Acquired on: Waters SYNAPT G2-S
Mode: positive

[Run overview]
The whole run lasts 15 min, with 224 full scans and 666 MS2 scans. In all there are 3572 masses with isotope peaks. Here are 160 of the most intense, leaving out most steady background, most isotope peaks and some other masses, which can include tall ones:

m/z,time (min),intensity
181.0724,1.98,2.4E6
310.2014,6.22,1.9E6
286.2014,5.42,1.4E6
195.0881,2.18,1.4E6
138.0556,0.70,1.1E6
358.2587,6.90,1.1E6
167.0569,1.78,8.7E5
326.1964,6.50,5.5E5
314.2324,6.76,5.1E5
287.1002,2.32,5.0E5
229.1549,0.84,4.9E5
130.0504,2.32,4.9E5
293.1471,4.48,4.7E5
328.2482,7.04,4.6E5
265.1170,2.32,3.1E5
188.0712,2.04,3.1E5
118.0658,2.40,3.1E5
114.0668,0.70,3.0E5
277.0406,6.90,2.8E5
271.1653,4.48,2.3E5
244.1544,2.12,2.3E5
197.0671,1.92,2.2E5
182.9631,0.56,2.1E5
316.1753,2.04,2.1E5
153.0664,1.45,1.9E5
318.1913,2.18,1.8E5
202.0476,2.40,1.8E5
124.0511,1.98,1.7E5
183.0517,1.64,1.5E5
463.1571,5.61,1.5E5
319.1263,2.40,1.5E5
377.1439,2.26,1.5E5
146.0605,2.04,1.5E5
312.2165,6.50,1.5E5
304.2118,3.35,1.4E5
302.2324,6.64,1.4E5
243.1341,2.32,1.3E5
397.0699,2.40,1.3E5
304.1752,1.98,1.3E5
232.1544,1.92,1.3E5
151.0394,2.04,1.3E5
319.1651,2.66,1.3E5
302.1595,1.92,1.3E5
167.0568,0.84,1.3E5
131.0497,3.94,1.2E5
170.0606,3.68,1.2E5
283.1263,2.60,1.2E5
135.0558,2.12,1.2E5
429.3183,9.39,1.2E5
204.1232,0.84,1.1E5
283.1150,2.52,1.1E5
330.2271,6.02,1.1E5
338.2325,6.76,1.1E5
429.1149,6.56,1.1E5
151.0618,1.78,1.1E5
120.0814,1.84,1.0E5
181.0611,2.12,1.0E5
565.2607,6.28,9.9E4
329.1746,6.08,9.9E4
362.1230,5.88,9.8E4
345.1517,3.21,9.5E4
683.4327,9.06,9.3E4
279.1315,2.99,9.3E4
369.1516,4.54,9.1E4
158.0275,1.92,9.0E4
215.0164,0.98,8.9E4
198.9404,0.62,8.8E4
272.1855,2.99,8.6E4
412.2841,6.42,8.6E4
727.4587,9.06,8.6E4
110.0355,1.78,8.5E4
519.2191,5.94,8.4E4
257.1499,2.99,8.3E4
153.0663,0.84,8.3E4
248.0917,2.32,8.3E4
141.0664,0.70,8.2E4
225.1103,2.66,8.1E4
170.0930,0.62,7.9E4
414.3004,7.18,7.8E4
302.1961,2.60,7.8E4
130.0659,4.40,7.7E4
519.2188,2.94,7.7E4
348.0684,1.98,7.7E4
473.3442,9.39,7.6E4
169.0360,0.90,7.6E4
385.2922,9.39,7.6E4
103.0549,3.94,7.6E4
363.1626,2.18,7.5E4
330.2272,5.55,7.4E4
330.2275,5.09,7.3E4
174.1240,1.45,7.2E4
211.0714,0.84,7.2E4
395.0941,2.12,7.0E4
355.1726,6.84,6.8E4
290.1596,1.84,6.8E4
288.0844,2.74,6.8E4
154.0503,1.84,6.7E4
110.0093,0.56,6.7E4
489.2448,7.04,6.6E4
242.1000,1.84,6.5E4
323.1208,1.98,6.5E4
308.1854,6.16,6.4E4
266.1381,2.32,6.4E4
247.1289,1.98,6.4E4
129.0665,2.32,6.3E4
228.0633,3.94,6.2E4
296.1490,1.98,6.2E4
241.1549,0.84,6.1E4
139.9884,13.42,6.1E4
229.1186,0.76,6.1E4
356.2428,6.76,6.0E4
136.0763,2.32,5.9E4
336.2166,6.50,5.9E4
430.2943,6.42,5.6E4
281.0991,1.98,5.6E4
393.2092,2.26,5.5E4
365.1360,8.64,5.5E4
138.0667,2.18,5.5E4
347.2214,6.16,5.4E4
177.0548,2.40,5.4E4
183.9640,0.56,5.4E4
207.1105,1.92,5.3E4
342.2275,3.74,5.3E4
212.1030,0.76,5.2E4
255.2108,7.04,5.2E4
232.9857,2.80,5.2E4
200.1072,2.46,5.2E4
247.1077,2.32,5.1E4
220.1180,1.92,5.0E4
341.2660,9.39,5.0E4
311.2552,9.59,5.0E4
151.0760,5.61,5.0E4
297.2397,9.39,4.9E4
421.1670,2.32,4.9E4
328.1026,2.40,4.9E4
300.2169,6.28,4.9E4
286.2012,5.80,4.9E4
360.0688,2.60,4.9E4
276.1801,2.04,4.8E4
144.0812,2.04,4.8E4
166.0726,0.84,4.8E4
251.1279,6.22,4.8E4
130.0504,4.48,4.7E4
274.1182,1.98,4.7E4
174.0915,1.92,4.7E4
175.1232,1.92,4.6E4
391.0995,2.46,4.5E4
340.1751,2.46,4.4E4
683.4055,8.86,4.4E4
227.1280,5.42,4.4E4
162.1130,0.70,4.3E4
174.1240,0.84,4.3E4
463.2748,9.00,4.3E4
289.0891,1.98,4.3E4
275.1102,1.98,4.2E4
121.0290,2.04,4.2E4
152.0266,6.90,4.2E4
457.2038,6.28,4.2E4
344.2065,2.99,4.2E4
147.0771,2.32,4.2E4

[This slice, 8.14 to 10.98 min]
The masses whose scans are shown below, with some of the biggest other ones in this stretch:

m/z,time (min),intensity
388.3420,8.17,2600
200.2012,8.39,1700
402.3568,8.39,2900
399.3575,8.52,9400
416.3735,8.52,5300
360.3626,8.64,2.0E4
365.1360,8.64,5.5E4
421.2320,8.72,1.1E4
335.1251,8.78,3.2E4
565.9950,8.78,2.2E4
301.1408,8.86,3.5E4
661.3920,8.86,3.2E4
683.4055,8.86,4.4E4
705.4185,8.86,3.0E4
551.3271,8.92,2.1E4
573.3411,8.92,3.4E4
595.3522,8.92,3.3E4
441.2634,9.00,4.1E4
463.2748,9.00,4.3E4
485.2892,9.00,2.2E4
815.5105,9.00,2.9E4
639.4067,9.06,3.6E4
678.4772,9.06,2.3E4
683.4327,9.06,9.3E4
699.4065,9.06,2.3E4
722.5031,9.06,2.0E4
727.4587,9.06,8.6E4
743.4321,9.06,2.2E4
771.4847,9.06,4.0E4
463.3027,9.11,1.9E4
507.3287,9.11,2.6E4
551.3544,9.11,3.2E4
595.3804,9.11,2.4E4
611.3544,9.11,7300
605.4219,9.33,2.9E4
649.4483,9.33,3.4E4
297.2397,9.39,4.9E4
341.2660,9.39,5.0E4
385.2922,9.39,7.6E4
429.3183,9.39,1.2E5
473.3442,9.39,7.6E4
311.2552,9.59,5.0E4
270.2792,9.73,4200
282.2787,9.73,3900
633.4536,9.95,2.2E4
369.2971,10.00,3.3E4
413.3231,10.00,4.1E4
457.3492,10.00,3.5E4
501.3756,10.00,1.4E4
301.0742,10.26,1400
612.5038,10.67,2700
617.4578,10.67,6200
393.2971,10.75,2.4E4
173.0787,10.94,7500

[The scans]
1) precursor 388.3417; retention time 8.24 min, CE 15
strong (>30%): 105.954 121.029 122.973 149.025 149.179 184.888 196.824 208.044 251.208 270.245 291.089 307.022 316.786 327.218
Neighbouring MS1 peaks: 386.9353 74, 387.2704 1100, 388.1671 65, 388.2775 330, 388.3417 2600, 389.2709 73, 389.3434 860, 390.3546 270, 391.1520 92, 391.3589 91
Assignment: The ion is C22H46NO4+. A better scan would help confirm this. Much of the strong signal is not assigned to this ion.

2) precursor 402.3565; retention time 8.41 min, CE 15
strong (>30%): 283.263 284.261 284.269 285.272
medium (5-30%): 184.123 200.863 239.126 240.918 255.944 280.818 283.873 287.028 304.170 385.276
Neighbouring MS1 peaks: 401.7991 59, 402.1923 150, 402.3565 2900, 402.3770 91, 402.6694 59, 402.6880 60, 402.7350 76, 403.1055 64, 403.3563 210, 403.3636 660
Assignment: Best ion formula, uncertain: C23H48NO4+. A better scan would help confirm this.

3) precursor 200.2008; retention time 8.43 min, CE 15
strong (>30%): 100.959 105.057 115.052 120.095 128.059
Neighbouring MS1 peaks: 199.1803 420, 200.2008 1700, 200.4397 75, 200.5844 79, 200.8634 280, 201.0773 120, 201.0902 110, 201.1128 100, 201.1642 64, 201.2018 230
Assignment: Best ion formula, uncertain: C12H26NO+. A better scan would help confirm this. Much of the strong signal is not assigned to this ion. The spectrum may be mixed.

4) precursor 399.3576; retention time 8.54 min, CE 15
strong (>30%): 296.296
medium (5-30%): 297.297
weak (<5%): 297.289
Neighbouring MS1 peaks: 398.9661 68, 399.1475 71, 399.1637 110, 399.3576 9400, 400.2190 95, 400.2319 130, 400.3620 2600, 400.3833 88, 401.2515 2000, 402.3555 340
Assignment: Likely pendecamaine, CCCCCCCCCCCCCCCC(=O)NCCC[N+](C)(C)CC(=O)[O-] or a close isomer (C23H46N2O3, [M+H]+). Estimated probability 0.80.
Assigned peaks:
  296.296 C19H38NO+
  297.289 C18H37N2O+

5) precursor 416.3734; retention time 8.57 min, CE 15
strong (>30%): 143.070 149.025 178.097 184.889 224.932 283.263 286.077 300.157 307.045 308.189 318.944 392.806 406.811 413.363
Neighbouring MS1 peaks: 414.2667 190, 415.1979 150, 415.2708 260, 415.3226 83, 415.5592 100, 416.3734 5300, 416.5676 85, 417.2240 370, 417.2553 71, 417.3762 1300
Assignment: Best ion formula, uncertain: C24H50NO4+. Much of the strong signal is not assigned to this ion.

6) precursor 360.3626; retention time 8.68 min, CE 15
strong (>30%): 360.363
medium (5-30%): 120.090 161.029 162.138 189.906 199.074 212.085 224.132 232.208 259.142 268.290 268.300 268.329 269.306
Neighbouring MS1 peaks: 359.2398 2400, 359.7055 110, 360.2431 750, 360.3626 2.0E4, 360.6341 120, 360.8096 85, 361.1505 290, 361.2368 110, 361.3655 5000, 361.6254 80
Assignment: [M]+ of C25H46N; a weak lead is Cetalkonium, CCCCCCCCCCCCCCCC[N+](C)(C)Cc1ccccc1 or something close to it.

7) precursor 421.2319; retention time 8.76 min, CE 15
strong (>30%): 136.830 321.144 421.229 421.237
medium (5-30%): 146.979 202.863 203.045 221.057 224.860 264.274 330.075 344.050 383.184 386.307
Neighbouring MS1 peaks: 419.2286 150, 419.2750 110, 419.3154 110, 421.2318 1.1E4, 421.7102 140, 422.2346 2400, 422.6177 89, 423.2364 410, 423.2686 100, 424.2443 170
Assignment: Best ion formula, uncertain: C18H39NaO7P+.

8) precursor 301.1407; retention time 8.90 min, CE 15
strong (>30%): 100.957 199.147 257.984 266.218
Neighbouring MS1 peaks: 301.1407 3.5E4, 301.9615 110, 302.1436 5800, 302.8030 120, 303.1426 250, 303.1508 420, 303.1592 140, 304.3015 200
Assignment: Best ion formula, uncertain: C16H22NaO4+. Much of the strong signal is not assigned to this ion.

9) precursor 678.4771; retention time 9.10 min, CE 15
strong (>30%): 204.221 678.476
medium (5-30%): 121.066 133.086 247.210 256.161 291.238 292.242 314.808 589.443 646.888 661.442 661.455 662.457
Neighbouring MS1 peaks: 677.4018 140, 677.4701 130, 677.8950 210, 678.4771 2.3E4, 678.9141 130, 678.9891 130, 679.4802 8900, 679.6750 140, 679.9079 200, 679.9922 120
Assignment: The ion is C35H68NO11+. A better scan would help confirm this.

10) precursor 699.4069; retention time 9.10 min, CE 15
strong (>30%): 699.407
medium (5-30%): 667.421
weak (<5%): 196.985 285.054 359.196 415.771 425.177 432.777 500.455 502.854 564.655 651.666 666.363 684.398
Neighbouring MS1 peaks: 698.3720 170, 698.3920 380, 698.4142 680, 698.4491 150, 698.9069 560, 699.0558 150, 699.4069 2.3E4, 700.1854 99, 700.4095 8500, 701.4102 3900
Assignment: Comes out with scan 9, and together they fit one molecule, C35H64O11, as [M+NH4]+ there and [M+K]+ here. That would make the ion C35H64KO11+.

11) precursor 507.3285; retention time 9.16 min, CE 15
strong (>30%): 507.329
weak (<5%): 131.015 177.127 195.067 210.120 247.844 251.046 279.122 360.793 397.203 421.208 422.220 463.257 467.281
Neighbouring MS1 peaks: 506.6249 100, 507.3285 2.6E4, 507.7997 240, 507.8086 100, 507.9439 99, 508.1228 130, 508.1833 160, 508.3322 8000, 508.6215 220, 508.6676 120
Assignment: Best ion formula, uncertain: C29H47O7+. A better scan would help confirm this.

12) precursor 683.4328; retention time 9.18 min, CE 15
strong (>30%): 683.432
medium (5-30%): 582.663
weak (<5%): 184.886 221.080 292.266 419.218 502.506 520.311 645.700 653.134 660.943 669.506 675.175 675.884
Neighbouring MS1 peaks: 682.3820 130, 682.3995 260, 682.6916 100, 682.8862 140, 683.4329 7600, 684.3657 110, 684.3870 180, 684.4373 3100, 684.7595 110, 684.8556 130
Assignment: Comes out with scan 9, and together they fit one molecule, C35H64O11, as [M+NH4]+ there and [M+Na]+ here. Going by this scan only: Best ion formula, uncertain: C37H63O11+. A better scan would help confirm this.

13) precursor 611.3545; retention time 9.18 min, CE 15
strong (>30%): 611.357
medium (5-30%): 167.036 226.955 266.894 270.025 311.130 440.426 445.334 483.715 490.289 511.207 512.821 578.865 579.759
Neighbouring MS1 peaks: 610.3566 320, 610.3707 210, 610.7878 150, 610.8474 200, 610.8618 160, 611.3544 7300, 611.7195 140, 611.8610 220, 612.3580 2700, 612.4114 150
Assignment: Best ion formula, uncertain: C31H56KO9+. This ion alone may not settle the call.

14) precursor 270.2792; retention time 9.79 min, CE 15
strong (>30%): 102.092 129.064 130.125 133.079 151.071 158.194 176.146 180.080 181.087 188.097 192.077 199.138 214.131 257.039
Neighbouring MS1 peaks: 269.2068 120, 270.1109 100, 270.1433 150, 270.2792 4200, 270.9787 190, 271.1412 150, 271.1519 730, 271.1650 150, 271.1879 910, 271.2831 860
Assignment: The ion is C17H36NO+. A better scan would help confirm this. Much of the strong signal is not assigned to this ion.

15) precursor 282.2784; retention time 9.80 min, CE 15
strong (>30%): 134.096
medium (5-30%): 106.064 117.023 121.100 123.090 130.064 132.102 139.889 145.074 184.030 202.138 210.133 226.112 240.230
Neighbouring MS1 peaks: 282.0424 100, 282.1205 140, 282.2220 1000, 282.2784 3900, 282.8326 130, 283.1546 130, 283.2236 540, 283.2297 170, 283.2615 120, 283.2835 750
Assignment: Best ion formula, uncertain: C18H36NO+. A better scan would help confirm this.

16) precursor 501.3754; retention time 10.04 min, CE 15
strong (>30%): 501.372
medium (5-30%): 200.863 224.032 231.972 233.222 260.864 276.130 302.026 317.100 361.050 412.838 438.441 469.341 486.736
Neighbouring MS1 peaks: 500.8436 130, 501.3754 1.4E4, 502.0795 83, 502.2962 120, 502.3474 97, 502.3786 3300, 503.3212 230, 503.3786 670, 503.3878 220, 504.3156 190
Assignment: Best ion formula, uncertain: C26H54NaO7+. This ion alone may not settle the call.

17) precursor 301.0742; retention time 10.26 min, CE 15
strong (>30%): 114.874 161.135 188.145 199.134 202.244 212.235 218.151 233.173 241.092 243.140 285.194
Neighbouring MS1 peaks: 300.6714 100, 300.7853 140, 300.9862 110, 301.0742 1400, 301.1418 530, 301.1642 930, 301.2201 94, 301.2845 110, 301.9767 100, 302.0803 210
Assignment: The ion is C18H15NaOP+. This ion alone may not settle the call. Much of the strong signal is not assigned to this ion. The spectrum may be mixed.

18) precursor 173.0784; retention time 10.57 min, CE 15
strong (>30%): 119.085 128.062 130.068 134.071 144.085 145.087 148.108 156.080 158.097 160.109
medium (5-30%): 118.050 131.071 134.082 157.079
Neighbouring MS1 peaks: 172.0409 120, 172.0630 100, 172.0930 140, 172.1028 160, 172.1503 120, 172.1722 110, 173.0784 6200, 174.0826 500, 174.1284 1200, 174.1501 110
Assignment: Fragments with one fitting formula: 118.050 C4H8NO3+. No confident formula. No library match.

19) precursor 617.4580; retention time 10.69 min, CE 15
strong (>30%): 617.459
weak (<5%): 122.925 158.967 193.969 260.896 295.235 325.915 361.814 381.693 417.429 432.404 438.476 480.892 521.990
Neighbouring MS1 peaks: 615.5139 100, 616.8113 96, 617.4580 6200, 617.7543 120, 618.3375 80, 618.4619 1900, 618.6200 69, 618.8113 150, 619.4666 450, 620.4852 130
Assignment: Best ion formula, uncertain: C32H66NaO9+. This ion alone may not settle the call.

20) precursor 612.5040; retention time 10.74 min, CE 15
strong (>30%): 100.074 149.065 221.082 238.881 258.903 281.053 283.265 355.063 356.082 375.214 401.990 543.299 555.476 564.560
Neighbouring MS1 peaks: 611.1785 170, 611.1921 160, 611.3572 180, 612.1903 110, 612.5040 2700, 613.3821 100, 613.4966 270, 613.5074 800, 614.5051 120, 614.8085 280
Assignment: Best ion formula, uncertain: C32H70NO9+. A better scan would help confirm this. Much of the strong signal is not assigned to this ion.

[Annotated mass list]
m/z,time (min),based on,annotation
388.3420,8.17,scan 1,probably C22H46NO4+ (the spectrum may be mixed)
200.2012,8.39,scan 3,tentatively C12H26NO+ (the spectrum may be mixed)
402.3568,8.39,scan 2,tentatively C23H48NO4+
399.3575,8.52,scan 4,"likely pendecamaine or an isomer, C23H46N2O3 [M+H]+, usually a lab contaminant"
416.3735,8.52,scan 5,tentatively C24H50NO4+ (the spectrum may be mixed)
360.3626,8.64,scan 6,"tentatively Cetalkonium or an isomer, C25H46N [M]+, usually a lab contaminant"
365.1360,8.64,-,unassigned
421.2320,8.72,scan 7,tentatively C18H39NaO7P+
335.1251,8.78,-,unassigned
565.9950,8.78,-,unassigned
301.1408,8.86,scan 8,tentatively C16H22NaO4+ (the spectrum may be mixed)
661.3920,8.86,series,"probably an ethoxylated polymer, in a series with steps of C2H4O"
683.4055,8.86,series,"probably an ethoxylated polymer, in a series with steps of C2H4O"
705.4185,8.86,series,"probably an ethoxylated polymer, in a series with steps of C2H4O"
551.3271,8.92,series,"probably an ethoxylated polymer, in a series with steps of C2H4O"
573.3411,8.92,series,"probably an ethoxylated polymer, in a series with steps of C2H4O"
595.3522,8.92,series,"probably an ethoxylated polymer, in a series with steps of C2H4O"
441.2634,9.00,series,"probably an ethoxylated polymer, in a series with steps of C2H4O"
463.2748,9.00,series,"probably an ethoxylated polymer, in a series with steps of C2H4O"
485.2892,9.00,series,"probably an ethoxylated polymer, in a series with steps of C2H4O"
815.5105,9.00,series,"probably an ethoxylated polymer, in a series with steps of C2H4O"
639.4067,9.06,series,"probably an ethoxylated polymer, in a series with steps of C2H4O"
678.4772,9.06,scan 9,"probably C35H68NO11+, which with 699.4065 fits [M+NH4]+ of C35H64O11, in a PEG-type series, so probably a contaminant"
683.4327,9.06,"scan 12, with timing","tentatively C37H63O11+, though it may just be [M+Na]+ of the molecule that gives 678.4772 (C35H64O11)"
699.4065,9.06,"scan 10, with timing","probably [M+K]+ of the molecule that gives 678.4772 (C35H64O11), in a PEG-type series, so probably a contaminant"
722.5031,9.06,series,"probably an ethoxylated polymer, in a series with steps of C2H4O"
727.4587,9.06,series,"probably an ethoxylated polymer, in a series with steps of C2H4O"
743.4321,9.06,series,"probably an ethoxylated polymer, in a series with steps of C2H4O"
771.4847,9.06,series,"probably an ethoxylated polymer, in a series with steps of C2H4O"
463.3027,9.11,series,"probably an ethoxylated polymer, in a series with steps of C2H4O"
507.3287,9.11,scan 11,"tentatively C29H47O7+, in a PEG-type series, so probably a contaminant"
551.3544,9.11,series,"probably an ethoxylated polymer, in a series with steps of C2H4O"
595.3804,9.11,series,"probably an ethoxylated polymer, in a series with steps of C2H4O"
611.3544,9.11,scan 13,"tentatively C31H56KO9+, in a PEG-type series, so probably a contaminant"
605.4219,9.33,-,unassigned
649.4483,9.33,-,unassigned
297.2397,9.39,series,"probably an ethoxylated polymer, in a series with steps of C2H4O"
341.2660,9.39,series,"probably an ethoxylated polymer, in a series with steps of C2H4O"
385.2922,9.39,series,"probably an ethoxylated polymer, in a series with steps of C2H4O"
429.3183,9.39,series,"probably an ethoxylated polymer, in a series with steps of C2H4O"
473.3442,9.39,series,"probably an ethoxylated polymer, in a series with steps of C2H4O"
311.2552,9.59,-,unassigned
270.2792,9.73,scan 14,probably C17H36NO+ (the spectrum may be mixed)
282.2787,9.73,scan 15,tentatively C18H36NO+
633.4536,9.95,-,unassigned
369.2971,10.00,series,"probably an ethoxylated polymer, in a series with steps of C2H4O"
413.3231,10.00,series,"probably an ethoxylated polymer, in a series with steps of C2H4O"
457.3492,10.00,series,"probably an ethoxylated polymer, in a series with steps of C2H4O"
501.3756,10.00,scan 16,"tentatively C26H54NaO7+, in a PEG-type series, so probably a contaminant"
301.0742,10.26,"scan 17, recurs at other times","probably C18H15NaOP+ (the spectrum may be mixed) (perhaps background, or a peak's tail)"
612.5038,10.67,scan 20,tentatively C32H70NO9+ (the spectrum may be mixed)
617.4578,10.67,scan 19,tentatively C32H66NaO9+
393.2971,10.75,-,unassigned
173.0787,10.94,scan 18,unassigned

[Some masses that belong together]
- At 9.06 min, 2 masses probably come from one molecule, C35H64O11, in a PEG-type series, so probably a contaminant: 678.4772 [M+NH4]+ and 699.4065 [M+K]+.